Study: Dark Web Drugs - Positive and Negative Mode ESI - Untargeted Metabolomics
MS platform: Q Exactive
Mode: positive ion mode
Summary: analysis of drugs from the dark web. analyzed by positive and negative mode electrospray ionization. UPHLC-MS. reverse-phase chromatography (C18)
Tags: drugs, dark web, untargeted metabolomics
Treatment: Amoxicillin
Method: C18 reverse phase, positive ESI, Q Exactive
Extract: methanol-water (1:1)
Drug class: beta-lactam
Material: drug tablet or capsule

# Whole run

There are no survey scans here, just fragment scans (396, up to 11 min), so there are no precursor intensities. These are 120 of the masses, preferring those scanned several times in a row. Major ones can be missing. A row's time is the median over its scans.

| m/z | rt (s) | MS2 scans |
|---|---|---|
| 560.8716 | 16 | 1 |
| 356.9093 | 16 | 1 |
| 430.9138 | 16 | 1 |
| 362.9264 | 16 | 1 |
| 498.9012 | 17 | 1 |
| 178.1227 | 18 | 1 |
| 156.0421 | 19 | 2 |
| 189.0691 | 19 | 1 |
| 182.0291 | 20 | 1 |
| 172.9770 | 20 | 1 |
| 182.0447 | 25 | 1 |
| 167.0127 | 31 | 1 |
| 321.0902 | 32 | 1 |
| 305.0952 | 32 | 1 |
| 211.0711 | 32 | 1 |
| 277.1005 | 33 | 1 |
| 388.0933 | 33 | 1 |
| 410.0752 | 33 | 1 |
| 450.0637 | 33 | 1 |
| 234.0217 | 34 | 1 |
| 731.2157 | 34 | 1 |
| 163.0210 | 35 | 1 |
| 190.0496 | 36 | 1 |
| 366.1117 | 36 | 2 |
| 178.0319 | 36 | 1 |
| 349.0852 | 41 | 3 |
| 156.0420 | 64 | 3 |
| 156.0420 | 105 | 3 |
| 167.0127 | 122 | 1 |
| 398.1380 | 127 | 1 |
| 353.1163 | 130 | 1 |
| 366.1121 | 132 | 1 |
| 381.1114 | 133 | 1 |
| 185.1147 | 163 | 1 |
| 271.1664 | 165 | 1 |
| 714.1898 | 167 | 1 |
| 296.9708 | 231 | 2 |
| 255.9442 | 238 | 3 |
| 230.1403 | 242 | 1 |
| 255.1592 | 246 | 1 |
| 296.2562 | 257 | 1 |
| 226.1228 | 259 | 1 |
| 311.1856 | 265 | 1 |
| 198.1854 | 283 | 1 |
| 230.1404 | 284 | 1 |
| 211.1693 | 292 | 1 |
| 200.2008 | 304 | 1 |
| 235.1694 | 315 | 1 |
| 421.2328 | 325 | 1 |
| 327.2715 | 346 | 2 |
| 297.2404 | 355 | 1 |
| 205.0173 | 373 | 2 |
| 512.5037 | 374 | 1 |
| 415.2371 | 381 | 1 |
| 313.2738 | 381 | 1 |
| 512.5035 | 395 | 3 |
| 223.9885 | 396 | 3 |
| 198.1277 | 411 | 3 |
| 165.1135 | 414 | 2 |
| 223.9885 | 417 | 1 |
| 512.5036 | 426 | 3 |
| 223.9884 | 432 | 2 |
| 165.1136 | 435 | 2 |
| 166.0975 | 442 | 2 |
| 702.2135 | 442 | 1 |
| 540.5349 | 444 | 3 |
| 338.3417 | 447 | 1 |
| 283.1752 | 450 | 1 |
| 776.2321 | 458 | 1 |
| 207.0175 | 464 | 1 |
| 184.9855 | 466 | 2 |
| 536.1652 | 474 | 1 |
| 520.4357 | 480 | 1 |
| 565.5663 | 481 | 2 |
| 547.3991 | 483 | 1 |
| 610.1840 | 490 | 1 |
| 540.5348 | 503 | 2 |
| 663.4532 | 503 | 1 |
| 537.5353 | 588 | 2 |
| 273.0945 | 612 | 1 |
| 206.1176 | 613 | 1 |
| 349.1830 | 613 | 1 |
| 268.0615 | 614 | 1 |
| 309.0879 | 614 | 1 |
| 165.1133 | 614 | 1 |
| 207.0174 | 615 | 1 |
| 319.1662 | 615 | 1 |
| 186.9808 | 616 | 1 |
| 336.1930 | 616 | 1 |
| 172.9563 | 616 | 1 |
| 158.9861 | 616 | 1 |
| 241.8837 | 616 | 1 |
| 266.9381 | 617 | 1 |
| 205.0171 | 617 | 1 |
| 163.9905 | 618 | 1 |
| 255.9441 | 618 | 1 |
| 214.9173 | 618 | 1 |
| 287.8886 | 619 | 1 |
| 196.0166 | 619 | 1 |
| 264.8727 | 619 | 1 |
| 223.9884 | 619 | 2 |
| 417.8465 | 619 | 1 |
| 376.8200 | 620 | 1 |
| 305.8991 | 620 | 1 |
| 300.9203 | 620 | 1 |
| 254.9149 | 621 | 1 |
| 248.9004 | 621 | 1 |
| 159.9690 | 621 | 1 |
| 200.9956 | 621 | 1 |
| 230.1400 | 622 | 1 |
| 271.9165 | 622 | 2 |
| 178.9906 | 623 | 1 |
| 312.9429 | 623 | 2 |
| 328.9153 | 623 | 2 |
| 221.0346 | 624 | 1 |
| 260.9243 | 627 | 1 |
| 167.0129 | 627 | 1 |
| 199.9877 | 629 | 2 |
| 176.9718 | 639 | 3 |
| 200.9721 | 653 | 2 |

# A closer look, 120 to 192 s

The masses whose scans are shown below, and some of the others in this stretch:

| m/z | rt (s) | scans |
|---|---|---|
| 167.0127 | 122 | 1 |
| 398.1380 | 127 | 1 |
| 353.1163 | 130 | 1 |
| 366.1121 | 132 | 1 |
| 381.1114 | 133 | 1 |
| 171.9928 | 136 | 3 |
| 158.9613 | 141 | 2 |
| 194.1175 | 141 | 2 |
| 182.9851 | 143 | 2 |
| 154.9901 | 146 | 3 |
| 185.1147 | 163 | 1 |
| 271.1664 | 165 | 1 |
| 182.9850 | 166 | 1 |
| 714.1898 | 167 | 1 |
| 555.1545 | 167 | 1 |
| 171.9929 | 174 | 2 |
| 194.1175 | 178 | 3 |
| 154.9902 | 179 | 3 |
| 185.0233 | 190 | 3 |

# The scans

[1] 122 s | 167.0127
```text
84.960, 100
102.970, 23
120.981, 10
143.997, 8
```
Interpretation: Reads as inorganic or metal-containing ion.

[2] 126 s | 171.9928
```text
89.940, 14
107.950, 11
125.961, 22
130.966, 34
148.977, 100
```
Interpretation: Reads as inorganic or metal-containing ion.

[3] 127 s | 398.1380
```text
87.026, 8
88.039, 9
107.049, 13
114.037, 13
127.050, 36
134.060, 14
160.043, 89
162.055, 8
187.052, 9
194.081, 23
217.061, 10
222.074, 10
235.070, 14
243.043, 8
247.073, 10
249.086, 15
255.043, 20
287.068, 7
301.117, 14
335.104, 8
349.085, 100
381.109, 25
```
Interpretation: The ion is C17H24N3O6S+.
Peaks:
m/z 87.026 C4H7S+
m/z 88.039 C3H6NO2+
m/z 107.049 C7H7O+
m/z 114.037 C5H8NS+
m/z 127.050 C5H7N2O2+
m/z 134.060 C8H8NO+
m/z 160.043 C6H10NO2S+
m/z 162.055 C9H8NO2+
m/z 194.081 C10H12NO3+
m/z 217.061 C11H9N2O3+
m/z 235.070 C11H11N2O4+
m/z 243.043 C9H11N2O4S+
m/z 249.086 C12H13N2O4+
m/z 255.043 C10H11N2O4S+
m/z 301.117 C16H17N2O4+
m/z 335.104 C16H19N2O4S+ (CH5NO2 lost)
m/z 349.085 C16H17N2O5S+

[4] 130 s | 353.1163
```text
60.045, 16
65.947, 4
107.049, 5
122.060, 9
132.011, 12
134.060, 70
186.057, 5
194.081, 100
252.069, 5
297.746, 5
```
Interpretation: Ion formula probably C16H21N2O5S+.
Peaks:
m/z 60.045 C2H6NO+
m/z 107.049 C7H7O+
m/z 122.060 C7H8NO+
m/z 132.011 C4H6NO2S+
m/z 134.060 C8H8NO+
m/z 194.081 C10H12NO3+
m/z 252.069 C12H14NO3S+

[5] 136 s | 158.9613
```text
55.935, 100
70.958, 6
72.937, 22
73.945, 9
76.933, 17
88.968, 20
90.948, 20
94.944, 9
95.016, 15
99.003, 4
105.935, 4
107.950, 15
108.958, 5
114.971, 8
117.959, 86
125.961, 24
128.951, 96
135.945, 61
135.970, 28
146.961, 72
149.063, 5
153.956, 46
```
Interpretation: Reads as salt cluster ion.

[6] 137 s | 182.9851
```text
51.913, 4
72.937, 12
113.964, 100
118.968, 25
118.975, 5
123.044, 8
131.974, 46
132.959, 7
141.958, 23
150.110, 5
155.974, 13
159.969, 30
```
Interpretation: Reads as inorganic or metal-containing ion.

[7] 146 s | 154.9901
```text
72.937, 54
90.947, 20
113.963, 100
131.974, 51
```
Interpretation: Reads as inorganic or metal-containing ion.

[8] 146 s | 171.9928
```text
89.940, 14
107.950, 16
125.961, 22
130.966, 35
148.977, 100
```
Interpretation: Reads as inorganic or metal-containing ion.

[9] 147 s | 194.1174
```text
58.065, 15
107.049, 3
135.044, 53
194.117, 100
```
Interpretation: [M]+ of C11H16NO2; best candidate, uncertain: (4-carboxyphenyl)methyl-trimethylazanium, C[N+](C)(C)Cc1ccc(C(=O)O)cc1.
Chance of each structure for C11H16NO2 [M]+:
(4-carboxyphenyl)methyl-trimethylazanium, C[N+](C)(C)Cc1ccc(C(=O)O)cc1: 0.58
(3-carboxyphenyl)methyl-trimethylazanium, C[N+](C)(C)Cc1cccc(C(=O)O)c1: 0.06
other: 0.36
Peaks:
m/z 58.065 C3H8N+
m/z 107.049 C7H7O+ (C4H9NO lost)
m/z 135.044 C8H7O2+ (C3H9N lost)
m/z 194.117 precursor

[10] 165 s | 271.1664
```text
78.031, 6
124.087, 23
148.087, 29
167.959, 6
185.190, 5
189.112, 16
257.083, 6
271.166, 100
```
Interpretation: Ion formula probably C14H19N6+.
Peaks:
m/z 124.087 C6H10N3+
m/z 148.087 C8H10N3+
m/z 189.112 C10H13N4+ (C4H6N2 lost)
m/z 271.166 precursor

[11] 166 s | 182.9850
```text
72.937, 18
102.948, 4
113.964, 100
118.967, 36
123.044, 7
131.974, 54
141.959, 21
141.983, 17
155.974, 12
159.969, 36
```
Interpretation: Reads as inorganic or metal-containing ion.

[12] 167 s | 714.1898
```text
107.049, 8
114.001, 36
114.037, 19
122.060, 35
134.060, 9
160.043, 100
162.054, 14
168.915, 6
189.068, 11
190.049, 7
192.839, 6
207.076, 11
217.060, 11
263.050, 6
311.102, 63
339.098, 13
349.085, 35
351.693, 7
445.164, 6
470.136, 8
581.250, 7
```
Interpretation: C32H36N5O10S2+; most likely C32H35N5O10S2 as [M+H]+. No structure assigned. Class: Peptidomimetics.
Peaks:
m/z 107.049 C7H7O+
m/z 114.001 C4H4NOS+
m/z 114.037 C5H8NS+
m/z 122.060 C7H8NO+
m/z 134.060 C8H8NO+
m/z 160.043 C6H10NO2S+
m/z 162.054 C9H8NO2+
m/z 207.076 C10H11N2O3+

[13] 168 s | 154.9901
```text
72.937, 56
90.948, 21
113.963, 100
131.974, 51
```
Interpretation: Reads as inorganic or metal-containing ion.

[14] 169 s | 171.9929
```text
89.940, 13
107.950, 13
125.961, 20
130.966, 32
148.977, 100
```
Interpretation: Reads as inorganic or metal-containing ion.

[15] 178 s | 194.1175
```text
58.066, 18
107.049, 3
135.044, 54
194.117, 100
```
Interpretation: [M]+ of C11H16NO2; best candidate, uncertain: (4-carboxyphenyl)methyl-trimethylazanium, C[N+](C)(C)Cc1ccc(C(=O)O)cc1.
Chance of each structure for C11H16NO2 [M]+:
(4-carboxyphenyl)methyl-trimethylazanium, C[N+](C)(C)Cc1ccc(C(=O)O)cc1: 0.58
(3-carboxyphenyl)methyl-trimethylazanium, C[N+](C)(C)Cc1cccc(C(=O)O)c1: 0.06
other: 0.36
Peaks:
m/z 58.066 C3H8N+
m/z 107.049 C7H7O+ (C4H9NO lost)
m/z 135.044 C8H7O2+ (C3H9N lost)
m/z 194.117 precursor

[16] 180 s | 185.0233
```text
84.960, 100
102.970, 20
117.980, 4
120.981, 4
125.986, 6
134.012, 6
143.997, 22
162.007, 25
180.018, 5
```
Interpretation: Likely calcium adduct ion: CaC5H9N2O3+.

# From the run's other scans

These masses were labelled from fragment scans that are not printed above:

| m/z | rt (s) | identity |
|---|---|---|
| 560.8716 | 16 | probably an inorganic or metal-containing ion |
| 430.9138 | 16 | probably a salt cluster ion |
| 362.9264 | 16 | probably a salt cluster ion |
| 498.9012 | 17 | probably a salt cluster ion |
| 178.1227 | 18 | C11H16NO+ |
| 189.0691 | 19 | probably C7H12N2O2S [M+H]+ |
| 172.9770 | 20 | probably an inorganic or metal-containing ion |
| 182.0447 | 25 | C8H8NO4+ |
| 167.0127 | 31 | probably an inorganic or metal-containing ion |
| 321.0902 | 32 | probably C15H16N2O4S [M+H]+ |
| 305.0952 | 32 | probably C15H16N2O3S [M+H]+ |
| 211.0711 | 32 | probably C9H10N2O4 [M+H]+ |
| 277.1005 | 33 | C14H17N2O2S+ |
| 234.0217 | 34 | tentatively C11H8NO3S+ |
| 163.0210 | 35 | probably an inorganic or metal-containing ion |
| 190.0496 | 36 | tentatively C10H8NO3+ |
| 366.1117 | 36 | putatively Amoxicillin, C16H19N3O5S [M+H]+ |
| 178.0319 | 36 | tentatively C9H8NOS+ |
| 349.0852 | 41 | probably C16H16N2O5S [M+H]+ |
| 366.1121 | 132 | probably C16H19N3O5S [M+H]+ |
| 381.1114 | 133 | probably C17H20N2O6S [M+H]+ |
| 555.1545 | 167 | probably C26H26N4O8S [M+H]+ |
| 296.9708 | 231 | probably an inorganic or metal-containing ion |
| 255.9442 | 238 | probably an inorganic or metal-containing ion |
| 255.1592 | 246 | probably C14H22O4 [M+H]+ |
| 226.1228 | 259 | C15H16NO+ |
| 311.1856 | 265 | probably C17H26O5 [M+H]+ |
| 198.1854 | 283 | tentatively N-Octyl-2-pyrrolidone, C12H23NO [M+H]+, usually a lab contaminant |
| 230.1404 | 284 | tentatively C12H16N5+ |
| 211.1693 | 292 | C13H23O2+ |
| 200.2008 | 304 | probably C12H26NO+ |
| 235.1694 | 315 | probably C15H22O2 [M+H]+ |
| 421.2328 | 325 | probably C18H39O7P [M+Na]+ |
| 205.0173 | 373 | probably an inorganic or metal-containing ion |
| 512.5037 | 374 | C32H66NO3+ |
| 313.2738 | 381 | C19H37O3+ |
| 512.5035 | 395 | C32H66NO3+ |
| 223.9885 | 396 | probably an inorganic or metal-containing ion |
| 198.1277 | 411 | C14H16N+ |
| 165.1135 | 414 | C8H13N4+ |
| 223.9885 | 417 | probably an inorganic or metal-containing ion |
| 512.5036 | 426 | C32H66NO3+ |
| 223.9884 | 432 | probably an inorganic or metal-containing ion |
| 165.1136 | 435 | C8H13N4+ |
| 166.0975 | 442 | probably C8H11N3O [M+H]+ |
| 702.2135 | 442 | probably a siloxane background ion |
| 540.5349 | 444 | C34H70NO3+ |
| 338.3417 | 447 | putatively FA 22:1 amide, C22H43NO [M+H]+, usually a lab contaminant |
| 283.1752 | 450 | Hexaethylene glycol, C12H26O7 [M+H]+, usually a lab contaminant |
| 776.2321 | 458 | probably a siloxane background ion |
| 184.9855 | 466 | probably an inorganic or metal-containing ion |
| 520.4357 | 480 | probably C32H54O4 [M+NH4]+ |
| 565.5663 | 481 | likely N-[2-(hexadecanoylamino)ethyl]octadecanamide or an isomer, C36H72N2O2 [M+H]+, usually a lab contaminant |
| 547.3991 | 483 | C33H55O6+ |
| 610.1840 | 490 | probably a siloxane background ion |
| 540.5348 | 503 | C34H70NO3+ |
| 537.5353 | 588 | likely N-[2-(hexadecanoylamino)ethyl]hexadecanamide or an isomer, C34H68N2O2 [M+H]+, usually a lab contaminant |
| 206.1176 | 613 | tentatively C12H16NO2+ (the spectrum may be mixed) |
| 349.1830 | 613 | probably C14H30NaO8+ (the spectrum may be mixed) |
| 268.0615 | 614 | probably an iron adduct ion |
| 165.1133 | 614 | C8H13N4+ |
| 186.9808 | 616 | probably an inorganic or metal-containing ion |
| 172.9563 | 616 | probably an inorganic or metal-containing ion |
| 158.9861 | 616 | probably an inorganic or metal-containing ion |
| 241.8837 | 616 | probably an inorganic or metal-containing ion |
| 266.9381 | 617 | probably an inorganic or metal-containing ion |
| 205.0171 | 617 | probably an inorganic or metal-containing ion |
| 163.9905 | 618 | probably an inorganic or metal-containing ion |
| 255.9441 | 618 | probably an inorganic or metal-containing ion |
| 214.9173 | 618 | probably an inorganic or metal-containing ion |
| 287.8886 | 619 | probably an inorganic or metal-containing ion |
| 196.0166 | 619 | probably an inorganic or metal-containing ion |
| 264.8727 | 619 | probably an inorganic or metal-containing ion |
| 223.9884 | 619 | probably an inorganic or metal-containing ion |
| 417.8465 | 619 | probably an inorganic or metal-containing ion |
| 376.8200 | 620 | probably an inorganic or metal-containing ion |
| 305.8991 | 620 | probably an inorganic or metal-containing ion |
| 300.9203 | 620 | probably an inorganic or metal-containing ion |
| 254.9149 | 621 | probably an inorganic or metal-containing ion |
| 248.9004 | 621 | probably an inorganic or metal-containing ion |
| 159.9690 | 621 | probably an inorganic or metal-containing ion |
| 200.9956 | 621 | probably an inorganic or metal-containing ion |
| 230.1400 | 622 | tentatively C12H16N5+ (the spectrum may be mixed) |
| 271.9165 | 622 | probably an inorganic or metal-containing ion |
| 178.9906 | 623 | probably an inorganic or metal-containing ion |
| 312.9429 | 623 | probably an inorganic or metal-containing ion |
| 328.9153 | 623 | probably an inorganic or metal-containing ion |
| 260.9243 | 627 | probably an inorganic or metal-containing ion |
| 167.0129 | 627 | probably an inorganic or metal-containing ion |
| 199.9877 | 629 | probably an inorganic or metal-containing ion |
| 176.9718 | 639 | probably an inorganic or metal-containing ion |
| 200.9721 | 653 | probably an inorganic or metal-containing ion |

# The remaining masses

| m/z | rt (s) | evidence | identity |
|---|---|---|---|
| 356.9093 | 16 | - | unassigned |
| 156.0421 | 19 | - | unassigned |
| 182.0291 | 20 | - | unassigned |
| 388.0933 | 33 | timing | probably [M+Na]+ of the molecule that gives 366.1117 (putatively Amoxicillin) |
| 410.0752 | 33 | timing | probably [M+2Na-H]+ of the molecule that gives 366.1117 (putatively Amoxicillin) |
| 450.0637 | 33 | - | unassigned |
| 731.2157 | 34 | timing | probably [2M+H]+ of the molecule that gives 366.1117 (putatively Amoxicillin) |
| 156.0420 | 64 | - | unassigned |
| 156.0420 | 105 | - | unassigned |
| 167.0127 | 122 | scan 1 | probably an inorganic or metal-containing ion |
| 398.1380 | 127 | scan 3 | C17H24N3O6S+ |
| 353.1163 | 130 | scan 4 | tentatively C16H21N2O5S+ |
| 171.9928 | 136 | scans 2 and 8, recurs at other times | probably an inorganic or metal-containing ion (perhaps background, or a peak's tail) |
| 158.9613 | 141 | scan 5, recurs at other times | probably a salt cluster ion (perhaps background, or a peak's tail) |
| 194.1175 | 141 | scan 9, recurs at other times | tentatively (4-carboxyphenyl)methyl-trimethylazanium, C11H16NO2 [M]+, usually a lab contaminant (perhaps background, or a peak's tail) |
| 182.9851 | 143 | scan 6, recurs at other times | probably an inorganic or metal-containing ion (perhaps background, or a peak's tail) |
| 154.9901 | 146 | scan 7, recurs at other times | probably an inorganic or metal-containing ion (perhaps background, or a peak's tail) |
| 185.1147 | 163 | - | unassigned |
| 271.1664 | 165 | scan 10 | tentatively C14H19N6+ |
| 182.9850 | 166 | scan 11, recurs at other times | probably an inorganic or metal-containing ion (perhaps background, or a peak's tail) |
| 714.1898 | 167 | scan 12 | probably C32H35N5O10S2 [M+H]+ |
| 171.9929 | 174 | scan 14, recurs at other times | probably an inorganic or metal-containing ion (perhaps background, or a peak's tail) |
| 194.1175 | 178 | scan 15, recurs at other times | tentatively (4-carboxyphenyl)methyl-trimethylazanium, C11H16NO2 [M]+, usually a lab contaminant (perhaps background, or a peak's tail) |
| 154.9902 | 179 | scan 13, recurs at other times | probably an inorganic or metal-containing ion (perhaps background, or a peak's tail) |
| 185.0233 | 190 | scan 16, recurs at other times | probably a calcium adduct ion (perhaps background, or a peak's tail) |
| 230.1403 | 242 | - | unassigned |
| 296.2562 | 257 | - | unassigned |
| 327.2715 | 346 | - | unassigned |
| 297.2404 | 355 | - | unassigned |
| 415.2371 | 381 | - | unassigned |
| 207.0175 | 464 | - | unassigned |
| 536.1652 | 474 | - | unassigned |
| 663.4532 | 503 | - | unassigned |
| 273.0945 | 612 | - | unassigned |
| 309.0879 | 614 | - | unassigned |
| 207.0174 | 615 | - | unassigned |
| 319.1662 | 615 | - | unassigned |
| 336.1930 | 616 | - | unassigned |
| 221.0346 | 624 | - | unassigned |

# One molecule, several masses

- At 36 s, 4 masses probably come from one molecule, putatively Amoxicillin (C16H19N3O5S): 366.1117 [M+H]+, 388.0933 [M+Na]+, 410.0752 [M+2Na-H]+ and 731.2157 [2M+H]+.